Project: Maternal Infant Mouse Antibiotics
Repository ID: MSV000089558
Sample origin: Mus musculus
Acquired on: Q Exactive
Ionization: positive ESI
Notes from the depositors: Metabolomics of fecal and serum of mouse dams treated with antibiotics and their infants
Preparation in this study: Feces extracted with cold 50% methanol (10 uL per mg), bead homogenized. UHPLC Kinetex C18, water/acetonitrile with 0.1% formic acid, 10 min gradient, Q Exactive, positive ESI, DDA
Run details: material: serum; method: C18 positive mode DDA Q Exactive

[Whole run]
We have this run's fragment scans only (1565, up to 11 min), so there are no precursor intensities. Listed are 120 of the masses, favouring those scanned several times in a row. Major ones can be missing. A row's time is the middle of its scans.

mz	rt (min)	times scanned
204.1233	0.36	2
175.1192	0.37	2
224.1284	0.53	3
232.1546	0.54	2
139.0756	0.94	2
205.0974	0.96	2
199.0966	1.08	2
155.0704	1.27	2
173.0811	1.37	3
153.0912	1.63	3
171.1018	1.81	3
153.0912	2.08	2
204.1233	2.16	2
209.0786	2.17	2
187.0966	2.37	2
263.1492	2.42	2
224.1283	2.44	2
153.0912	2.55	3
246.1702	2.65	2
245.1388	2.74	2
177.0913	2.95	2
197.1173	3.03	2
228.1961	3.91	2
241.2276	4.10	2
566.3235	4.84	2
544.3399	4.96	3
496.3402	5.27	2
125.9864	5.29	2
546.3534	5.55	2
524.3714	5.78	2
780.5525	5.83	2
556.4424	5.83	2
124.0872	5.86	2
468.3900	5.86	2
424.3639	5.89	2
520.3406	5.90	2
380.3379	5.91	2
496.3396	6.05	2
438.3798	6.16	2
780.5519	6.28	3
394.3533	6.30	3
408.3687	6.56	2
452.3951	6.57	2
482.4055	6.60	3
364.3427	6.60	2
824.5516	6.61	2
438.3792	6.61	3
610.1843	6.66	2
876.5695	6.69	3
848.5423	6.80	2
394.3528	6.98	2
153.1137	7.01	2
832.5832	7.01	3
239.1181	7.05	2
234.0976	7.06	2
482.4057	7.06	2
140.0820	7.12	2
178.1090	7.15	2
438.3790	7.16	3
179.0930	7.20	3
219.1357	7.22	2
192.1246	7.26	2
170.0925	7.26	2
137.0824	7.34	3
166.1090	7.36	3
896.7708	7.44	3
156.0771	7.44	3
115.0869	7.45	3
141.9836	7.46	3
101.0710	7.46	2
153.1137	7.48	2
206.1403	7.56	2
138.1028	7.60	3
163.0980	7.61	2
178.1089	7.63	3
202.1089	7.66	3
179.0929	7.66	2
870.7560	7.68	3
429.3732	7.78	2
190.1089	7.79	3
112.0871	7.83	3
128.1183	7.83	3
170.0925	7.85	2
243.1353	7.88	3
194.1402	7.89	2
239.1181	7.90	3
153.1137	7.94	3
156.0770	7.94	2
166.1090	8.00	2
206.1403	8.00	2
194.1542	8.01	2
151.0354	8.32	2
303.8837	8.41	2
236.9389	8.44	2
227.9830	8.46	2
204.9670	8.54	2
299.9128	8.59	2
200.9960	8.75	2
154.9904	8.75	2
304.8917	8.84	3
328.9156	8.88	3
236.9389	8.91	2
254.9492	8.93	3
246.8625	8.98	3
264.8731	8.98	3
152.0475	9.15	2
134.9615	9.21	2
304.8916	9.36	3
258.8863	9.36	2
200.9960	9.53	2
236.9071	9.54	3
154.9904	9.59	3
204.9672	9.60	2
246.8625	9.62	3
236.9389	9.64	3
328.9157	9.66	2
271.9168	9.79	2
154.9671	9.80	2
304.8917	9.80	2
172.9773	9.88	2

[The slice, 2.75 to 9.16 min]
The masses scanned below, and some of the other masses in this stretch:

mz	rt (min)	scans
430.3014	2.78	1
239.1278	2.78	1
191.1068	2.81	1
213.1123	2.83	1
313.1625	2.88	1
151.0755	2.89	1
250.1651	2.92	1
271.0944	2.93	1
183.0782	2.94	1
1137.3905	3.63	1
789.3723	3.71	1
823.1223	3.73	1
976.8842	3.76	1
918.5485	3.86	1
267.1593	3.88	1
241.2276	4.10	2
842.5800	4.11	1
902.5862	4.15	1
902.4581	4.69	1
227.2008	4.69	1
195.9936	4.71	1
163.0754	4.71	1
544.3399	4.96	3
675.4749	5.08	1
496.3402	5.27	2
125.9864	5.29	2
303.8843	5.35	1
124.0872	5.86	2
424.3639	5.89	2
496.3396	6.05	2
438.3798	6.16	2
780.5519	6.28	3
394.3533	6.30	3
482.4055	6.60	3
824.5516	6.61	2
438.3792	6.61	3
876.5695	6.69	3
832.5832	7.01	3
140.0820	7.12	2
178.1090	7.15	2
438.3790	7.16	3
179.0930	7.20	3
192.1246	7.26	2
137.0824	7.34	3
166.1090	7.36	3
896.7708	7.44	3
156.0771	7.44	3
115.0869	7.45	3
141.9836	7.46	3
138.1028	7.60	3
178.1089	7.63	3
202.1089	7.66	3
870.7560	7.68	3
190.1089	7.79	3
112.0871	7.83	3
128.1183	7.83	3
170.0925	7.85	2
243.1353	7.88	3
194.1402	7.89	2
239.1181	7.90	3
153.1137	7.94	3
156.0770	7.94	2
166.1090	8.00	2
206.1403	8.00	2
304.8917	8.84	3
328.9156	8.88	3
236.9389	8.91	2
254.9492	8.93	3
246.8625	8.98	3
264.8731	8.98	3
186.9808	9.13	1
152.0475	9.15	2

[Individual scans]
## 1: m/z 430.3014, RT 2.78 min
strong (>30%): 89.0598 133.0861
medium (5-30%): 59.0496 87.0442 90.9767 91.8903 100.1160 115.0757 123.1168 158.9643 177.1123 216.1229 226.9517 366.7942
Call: C19H44NO9+; most likely C19H40O9 as [M+NH4]+. No structure assigned. Confidence 0.92. Class: Organooxygen compounds.
Peak assignments: 216.1229 = C10H18NO4+ | 177.1123 = C8H17O4+ | 133.0861 = C6H13O3+ | 123.1168 = C9H15+ | 115.0757 = C6H11O2+ | 89.0598 = C4H9O2+ | 87.0442 = C4H7O2+ | 59.0496 = C3H7O+
Ranked candidates for C19H40O9 [M+NH4]+: CC(CO)OCC(C)OCC(C)OCCOCCOCCOCCOCCO (in silico): 0.15 | CCCOCCOCCOCCOCCOCCOCCOCCOCCO: 0.07 | CC(C)OCCOCCOCCOCCOCCOCCOCCOCCO: 0.04 | CC(O)COC(C)COC(C)COCCOCCOCCOCCOCCO (in silico): 0.03 | other: 0.71

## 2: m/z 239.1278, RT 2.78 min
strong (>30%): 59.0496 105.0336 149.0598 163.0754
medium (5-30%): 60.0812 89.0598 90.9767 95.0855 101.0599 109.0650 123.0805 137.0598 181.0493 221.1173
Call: Best ion formula, uncertain: C13H19O4+. Confidence 0.71.
Peak assignments: 221.1173 = C13H17O3+ | 181.0493 = C9H9O4+ | 163.0754 = C10H11O2+ | 149.0598 = C9H9O2+ | 137.0598 = C8H9O2+ | 123.0805 = C8H11O+ | 109.0650 = C7H9O+ | 105.0336 = C7H5O+ | 101.0599 = C5H9O2+ | 95.0855 = C7H11+ | 89.0598 = C4H9O2+ | 59.0496 = C3H7O+

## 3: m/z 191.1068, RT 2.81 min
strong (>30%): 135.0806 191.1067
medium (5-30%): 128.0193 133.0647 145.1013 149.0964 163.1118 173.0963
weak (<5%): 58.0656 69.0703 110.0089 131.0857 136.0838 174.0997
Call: The ion is C12H15O2+. Confidence 1.00.
Peak assignments: 191.1067 = C12H15O2+ precursor | 173.0963 = C12H13O+ | 163.1118 = C11H15O+ | 149.0964 = C10H13O+ | 145.1013 = C11H13+ | 135.0806 = C9H11O+ | 133.0647 = C9H9O+ | 131.0857 = C10H11+ | 69.0703 = C5H9+

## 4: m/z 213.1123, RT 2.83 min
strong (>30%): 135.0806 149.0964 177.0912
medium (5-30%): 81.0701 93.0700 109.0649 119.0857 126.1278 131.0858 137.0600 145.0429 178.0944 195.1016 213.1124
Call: C11H17O4+; most likely C11H16O4 as [M+H]+. No structure assigned. Confidence 0.93.
Peak assignments: 213.1124 = C11H17O4+ precursor | 195.1016 = C11H15O3+ | 177.0912 = C11H13O2+ | 149.0964 = C10H13O+ | 137.0600 = C8H9O2+ | 135.0806 = C9H11O+ | 131.0858 = C10H11+ | 119.0857 = C9H11+ | 109.0649 = C7H9O+ | 93.0700 = C7H9+ | 81.0701 = C6H9+

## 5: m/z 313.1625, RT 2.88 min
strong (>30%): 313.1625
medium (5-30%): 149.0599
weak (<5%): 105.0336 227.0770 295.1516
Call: C14H26NaO6+; most likely C14H26O6 as [M+Na]+. No structure assigned. Another ion of the same compound would help confirm this. Confidence 0.92.
Peak assignments: 313.1625 = C14H26NaO6+ precursor | 295.1516 = C14H24NaO5+ | 149.0599 = C9H9O2+ | 105.0336 = C7H5O+

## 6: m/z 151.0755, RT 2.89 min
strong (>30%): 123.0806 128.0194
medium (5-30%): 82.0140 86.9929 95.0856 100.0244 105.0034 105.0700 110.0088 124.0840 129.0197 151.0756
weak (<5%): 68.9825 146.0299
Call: The ion is C9H11O2+. Confidence 0.96.
Peak assignments: 151.0756 = C9H11O2+ precursor | 123.0806 = C8H11O+ | 105.0700 = C8H9+ | 95.0856 = C7H11+

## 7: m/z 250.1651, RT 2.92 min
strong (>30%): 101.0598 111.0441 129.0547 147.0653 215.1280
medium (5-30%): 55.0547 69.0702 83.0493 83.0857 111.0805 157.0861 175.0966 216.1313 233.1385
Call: Tentatively neopentyl glycol adipate, CC(C)(CO)COC(=O)CCCCC(=O)O (C11H20O5, [M+NH4]+). Confidence 0.64. Class: Hydroxy acids and derivatives.
Peak assignments: 233.1385 = C11H21O5+ | 215.1280 = C11H19O4+ | 175.0966 = C8H15O4+ | 157.0861 = C8H13O3+ | 147.0653 = C6H11O4+ | 129.0547 = C6H9O3+ | 111.0805 = C7H11O+ | 111.0441 = C6H7O2+ | 101.0598 = C5H9O2+ | 83.0857 = C6H11+ | 83.0493 = C5H7O+ | 69.0702 = C5H9+ | 55.0547 = C4H7+
Ranked candidates for C11H20O5 [M+NH4]+: neopentyl glycol adipate, CC(C)(CO)COC(=O)CCCCC(=O)O: 0.64 | 6-(2-hydroxypentoxy)-6-oxohexanoic acid, CCCC(O)COC(=O)CCCCC(=O)O: 0.04 | 6-(3-hydroxypentoxy)-6-oxohexanoic acid, CCC(O)CCOC(=O)CCCCC(=O)O: 0.04 | 6-(5-hydroxypentoxy)-6-oxohexanoic acid, O=C(O)CCCCC(=O)OCCCCCO: 0.03 | other: 0.25

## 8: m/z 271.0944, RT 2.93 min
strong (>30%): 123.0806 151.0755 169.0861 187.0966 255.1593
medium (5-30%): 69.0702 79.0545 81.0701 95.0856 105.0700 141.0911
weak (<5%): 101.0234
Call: Comes out with scan 7, and together they fit one molecule, C11H20O5, as [M+NH4]+ there and [M+K]+ here. Going by this scan only: The ion is C14H16NaO4+. Another ion of the same compound would help confirm this. Confidence 0.93.
Peak assignments: 169.0861 = C9H13O3+ | 151.0755 = C9H11O2+ | 141.0911 = C8H13O2+ | 123.0806 = C8H11O+ | 105.0700 = C8H9+ | 95.0856 = C7H11+ | 81.0701 = C6H9+ | 79.0545 = C6H7+ | 69.0702 = C5H9+

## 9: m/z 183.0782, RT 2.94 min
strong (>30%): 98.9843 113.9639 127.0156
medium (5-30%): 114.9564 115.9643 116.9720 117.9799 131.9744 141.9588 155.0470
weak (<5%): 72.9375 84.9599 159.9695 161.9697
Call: Tentatively Triethyl phosphate, CCOP(=O)(OCC)OCC (C6H15O4P, [M+H]+). A better scan would help confirm this. Confidence 0.52.
Peak assignments: 155.0470 = C4H12O4P+ | 127.0156 = C2H8O4P+ | 98.9843 = H4O4P+
Ranked candidates for C6H15O4P [M+H]+: Triethyl phosphate, CCOP(=O)(OCC)OCC: 0.52 | Diisopropylphosphate, CC(C)OP(=O)(O)OC(C)C: 0.03 | other: 0.45

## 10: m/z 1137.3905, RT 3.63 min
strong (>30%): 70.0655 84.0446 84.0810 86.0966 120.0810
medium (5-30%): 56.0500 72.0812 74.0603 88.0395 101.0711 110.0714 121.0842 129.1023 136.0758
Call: Small ions: 136.0758 C8H10NO+, 129.1023 C6H13N2O+, 120.0810 C8H10N+, 110.0714 C5H8N3+, 101.0711 C4H9N2O+, 88.0395 C3H6NO2+, 86.0966 C5H12N+, 84.0810 C5H10N+, 84.0446 C4H6NO+, 74.0603 C3H8NO+, 72.0812 C4H10N+, 70.0655 C4H8N+, 56.0500 C3H6N+. Commonly read as 120.0810 (phenylalanine immonium), 110.0714 (histidine immonium), 86.0966 (leucine or isoleucine immonium), though other structures fit. No confident formula. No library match.

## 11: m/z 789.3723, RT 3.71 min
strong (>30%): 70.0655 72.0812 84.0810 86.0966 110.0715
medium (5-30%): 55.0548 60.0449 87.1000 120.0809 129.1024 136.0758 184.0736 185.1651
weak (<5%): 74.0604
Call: Small ions: 136.0758 C8H10NO+, 129.1024 C6H13N2O+, 120.0809 C8H10N+, 110.0715 C5H8N3+, 86.0966 C5H12N+, 84.0810 C5H10N+, 72.0812 C4H10N+, 70.0655 C4H8N+, 60.0449 C2H6NO+, 55.0548 C4H7+. Commonly read as 120.0809 (phenylalanine immonium), 110.0715 (histidine immonium), 84.0810 (lysine or pipecolate immonium), though other structures fit. No confident formula. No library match.

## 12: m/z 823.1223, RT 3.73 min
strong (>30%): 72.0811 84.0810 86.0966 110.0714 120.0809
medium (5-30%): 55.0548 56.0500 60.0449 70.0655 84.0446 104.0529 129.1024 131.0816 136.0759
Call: Small ions: 136.0759 C8H10NO+, 131.0816 C5H11N2O2+, 129.1024 C6H13N2O+, 120.0809 C8H10N+, 110.0714 C5H8N3+, 86.0966 C5H12N+, 84.0810 C5H10N+, 84.0446 C4H6NO+, 72.0811 C4H10N+, 70.0655 C4H8N+, 60.0449 C2H6NO+, 56.0500 C3H6N+. Commonly read as 136.0759 (tyrosine immonium), 120.0809 (phenylalanine immonium), 110.0714 (histidine immonium), though other structures fit. No confident formula. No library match.

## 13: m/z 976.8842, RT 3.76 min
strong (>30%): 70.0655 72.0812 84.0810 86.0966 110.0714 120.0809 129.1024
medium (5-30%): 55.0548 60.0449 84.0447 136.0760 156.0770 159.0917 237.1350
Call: Small ions: 159.0917 C10H11N2+, 156.0770 C6H10N3O2+, 136.0760 C8H10NO+, 129.1024 C6H13N2O+, 120.0809 C8H10N+, 110.0714 C5H8N3+, 86.0966 C5H12N+, 84.0810 C5H10N+, 84.0447 C4H6NO+, 72.0812 C4H10N+, 70.0655 C4H8N+, 60.0449 C2H6NO+, 55.0548 C4H7+. Commonly read as 136.0760 (tyrosine immonium), 120.0809 (phenylalanine immonium), 110.0714 (histidine immonium), though other structures fit. No confident formula. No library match.

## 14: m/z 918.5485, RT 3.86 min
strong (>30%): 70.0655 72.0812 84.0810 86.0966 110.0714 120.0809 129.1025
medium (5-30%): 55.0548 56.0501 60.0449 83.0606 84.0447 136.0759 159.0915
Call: Small ions: 159.0915 C10H11N2+, 136.0759 C8H10NO+, 129.1025 C6H13N2O+, 120.0809 C8H10N+, 110.0714 C5H8N3+, 86.0966 C5H12N+, 84.0810 C5H10N+, 84.0447 C4H6NO+, 83.0606 C4H7N2+, 72.0812 C4H10N+, 70.0655 C4H8N+, 60.0449 C2H6NO+. Commonly read as 136.0759 (tyrosine immonium), 120.0809 (phenylalanine immonium), 110.0714 (histidine immonium), though other structures fit. No confident formula. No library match.

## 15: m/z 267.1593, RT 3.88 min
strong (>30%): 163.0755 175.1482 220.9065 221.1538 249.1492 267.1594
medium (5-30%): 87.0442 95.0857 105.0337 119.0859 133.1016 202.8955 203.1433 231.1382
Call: C15H23O4+; most likely C15H22O4 as [M+H]+. No structure assigned. Confidence 0.89.
Peak assignments: 267.1594 = C15H23O4+ precursor | 249.1492 = C15H21O3+ | 231.1382 = C15H19O2+ | 221.1538 = C14H21O2+ | 203.1433 = C14H19O+ | 175.1482 = C13H19+ | 163.0755 = C10H11O2+ | 133.1016 = C10H13+ | 119.0859 = C9H11+ | 105.0337 = C7H5O+ | 95.0857 = C7H11+ | 87.0442 = C4H7O2+
Ranked candidates for C15H22O4 [M+H]+: CC(C(=O)O)=C1CCC2(C)CCC(O)C(C)C2C1=O: 0.10 | other: 0.90

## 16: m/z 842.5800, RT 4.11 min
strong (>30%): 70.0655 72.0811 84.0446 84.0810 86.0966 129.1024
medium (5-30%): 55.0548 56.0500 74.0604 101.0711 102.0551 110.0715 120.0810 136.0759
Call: Small ions: 136.0759 C8H10NO+, 129.1024 C6H13N2O+, 120.0810 C8H10N+, 110.0715 C5H8N3+, 102.0551 C4H8NO2+, 101.0711 C4H9N2O+, 86.0966 C5H12N+, 84.0810 C5H10N+, 84.0446 C4H6NO+, 74.0604 C3H8NO+, 72.0811 C4H10N+, 70.0655 C4H8N+, 56.0500 C3H6N+, 55.0548 C4H7+. Commonly read as 120.0810 (phenylalanine immonium), 110.0715 (histidine immonium), 86.0966 (leucine or isoleucine immonium), though other structures fit. No confident formula. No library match.

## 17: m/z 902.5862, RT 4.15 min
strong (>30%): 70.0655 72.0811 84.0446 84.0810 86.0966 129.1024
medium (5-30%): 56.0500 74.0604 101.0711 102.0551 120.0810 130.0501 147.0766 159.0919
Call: Small ions: 159.0919 C10H11N2+, 147.0766 C5H11N2O3+, 130.0501 C5H8NO3+, 129.1024 C6H13N2O+, 120.0810 C8H10N+, 102.0551 C4H8NO2+, 101.0711 C4H9N2O+, 86.0966 C5H12N+, 84.0810 C5H10N+, 84.0446 C4H6NO+, 74.0604 C3H8NO+, 72.0811 C4H10N+, 70.0655 C4H8N+, 56.0500 C3H6N+. Commonly read as 159.0919 (tryptophan immonium), 86.0966 (leucine or isoleucine immonium), 84.0810 (lysine or pipecolate immonium), though other structures fit. No confident formula. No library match.

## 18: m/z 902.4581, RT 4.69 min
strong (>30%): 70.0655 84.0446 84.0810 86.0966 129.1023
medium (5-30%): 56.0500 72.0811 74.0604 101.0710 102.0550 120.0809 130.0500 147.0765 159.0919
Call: Small ions: 159.0919 C10H11N2+, 147.0765 C5H11N2O3+, 130.0500 C5H8NO3+, 129.1023 C6H13N2O+, 120.0809 C8H10N+, 102.0550 C4H8NO2+, 101.0710 C4H9N2O+, 86.0966 C5H12N+, 84.0810 C5H10N+, 84.0446 C4H6NO+, 74.0604 C3H8NO+, 72.0811 C4H10N+, 70.0655 C4H8N+, 56.0500 C3H6N+. Commonly read as 159.0919 (tryptophan immonium), 86.0966 (leucine or isoleucine immonium), 84.0810 (lysine or pipecolate immonium), though other structures fit. No confident formula. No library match.

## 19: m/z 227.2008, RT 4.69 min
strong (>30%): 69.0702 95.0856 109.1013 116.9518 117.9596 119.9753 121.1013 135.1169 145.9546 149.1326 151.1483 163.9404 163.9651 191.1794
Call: C14H27O2+; most likely C14H26O2 as [M+H]+. No structure assigned. Much of the strong signal is not assigned to this ion.

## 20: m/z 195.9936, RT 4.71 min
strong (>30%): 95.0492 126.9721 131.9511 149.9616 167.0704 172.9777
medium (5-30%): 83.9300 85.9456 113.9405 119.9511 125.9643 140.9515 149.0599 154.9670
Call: Reads as inorganic or metal-containing ion. Confidence 0.80.

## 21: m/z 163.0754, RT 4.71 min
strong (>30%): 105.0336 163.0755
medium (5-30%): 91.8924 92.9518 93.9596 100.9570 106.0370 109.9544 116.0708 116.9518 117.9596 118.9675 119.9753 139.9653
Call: The ion is C10H11O2+.

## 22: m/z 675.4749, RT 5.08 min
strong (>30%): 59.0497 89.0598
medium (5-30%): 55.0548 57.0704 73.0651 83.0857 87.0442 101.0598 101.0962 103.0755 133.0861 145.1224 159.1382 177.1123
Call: Small ions: 159.1382 C9H19O2+, 145.1224 C8H17O2+, 133.0861 C6H13O3+, 103.0755 C5H11O2+, 101.0962 C6H13O+, 101.0598 C5H9O2+, 89.0598 C4H9O2+, 87.0442 C4H7O2+, 83.0857 C6H11+, 73.0651 C4H9O+, 59.0497 C3H7O+, 57.0704 C4H9+, 55.0548 C4H7+. Commonly read as 133.0861 (polyethylene glycol unit), 89.0598 (polyethylene glycol unit), though other structures fit. No confident formula. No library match.

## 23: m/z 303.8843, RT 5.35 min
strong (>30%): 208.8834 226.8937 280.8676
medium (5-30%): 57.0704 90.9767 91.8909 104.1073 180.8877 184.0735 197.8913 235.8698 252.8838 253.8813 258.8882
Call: Reads as inorganic or metal-containing ion. Confidence 0.80.

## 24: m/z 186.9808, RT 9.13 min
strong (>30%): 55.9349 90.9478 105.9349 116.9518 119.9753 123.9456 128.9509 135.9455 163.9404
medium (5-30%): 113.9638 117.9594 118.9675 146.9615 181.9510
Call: Reads as inorganic or metal-containing ion. Confidence 0.80.

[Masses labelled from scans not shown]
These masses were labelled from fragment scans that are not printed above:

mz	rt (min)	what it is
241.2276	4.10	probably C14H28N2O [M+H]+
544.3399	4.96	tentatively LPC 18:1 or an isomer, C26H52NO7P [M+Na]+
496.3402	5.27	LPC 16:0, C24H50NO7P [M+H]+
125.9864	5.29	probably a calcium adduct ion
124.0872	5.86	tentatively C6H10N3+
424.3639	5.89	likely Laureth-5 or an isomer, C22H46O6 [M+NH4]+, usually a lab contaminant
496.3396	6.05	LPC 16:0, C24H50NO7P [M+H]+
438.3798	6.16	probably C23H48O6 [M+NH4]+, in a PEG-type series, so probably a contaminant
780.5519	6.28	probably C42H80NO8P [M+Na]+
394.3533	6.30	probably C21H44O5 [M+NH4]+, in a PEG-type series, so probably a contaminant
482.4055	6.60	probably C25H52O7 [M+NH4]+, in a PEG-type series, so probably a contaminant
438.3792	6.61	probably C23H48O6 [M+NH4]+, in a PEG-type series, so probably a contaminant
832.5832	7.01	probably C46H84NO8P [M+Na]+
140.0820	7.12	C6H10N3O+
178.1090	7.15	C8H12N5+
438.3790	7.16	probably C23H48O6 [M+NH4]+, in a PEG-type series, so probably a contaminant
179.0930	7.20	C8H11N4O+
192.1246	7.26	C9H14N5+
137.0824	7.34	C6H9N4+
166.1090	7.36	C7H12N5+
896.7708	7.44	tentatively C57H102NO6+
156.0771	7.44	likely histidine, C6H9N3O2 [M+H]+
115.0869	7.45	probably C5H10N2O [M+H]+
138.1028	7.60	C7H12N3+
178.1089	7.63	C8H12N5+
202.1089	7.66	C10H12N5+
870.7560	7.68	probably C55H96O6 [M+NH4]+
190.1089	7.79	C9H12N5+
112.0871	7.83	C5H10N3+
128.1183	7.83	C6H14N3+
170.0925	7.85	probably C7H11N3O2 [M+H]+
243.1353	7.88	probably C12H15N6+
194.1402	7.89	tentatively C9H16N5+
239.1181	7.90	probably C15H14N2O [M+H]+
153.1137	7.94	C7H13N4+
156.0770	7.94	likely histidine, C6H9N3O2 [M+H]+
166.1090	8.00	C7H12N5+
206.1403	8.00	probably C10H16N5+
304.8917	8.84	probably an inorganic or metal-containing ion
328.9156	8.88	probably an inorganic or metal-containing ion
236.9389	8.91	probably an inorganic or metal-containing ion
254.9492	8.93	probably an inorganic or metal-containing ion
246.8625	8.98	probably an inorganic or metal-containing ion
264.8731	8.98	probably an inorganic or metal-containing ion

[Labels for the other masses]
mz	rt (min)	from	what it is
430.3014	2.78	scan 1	probably C19H40O9 [M+NH4]+
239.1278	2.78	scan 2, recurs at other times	tentatively C13H19O4+ (perhaps background, or a peak's tail)
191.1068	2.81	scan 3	C12H15O2+
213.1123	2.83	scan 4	probably C11H16O4 [M+H]+
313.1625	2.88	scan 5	probably C14H26O6 [M+Na]+
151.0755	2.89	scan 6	C9H11O2+
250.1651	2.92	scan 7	tentatively neopentyl glycol adipate, C11H20O5 [M+NH4]+, usually a lab contaminant
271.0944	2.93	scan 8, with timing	probably C14H16NaO4+, though it may just be [M+K]+ of the molecule that gives 250.1651 (tentatively neopentyl glycol adipate), usually a lab contaminant
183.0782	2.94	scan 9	tentatively Triethyl phosphate, C6H15O4P [M+H]+, usually a lab contaminant
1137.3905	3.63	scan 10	unlabelled
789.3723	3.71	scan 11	unlabelled
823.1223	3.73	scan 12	unlabelled
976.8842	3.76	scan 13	unlabelled
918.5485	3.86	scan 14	unlabelled
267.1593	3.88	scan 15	probably C15H22O4 [M+H]+
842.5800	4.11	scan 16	unlabelled
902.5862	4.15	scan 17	unlabelled
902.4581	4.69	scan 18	unlabelled
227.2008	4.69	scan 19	probably C14H26O2 [M+H]+ (the spectrum may be mixed)
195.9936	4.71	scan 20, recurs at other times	probably an inorganic or metal-containing ion (perhaps background, or a peak's tail)
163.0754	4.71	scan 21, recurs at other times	probably C10H11O2+ (perhaps background, or a peak's tail)
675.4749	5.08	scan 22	unlabelled
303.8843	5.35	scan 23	probably an inorganic or metal-containing ion
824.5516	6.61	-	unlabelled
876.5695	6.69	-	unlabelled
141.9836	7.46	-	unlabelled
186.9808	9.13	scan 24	probably an inorganic or metal-containing ion
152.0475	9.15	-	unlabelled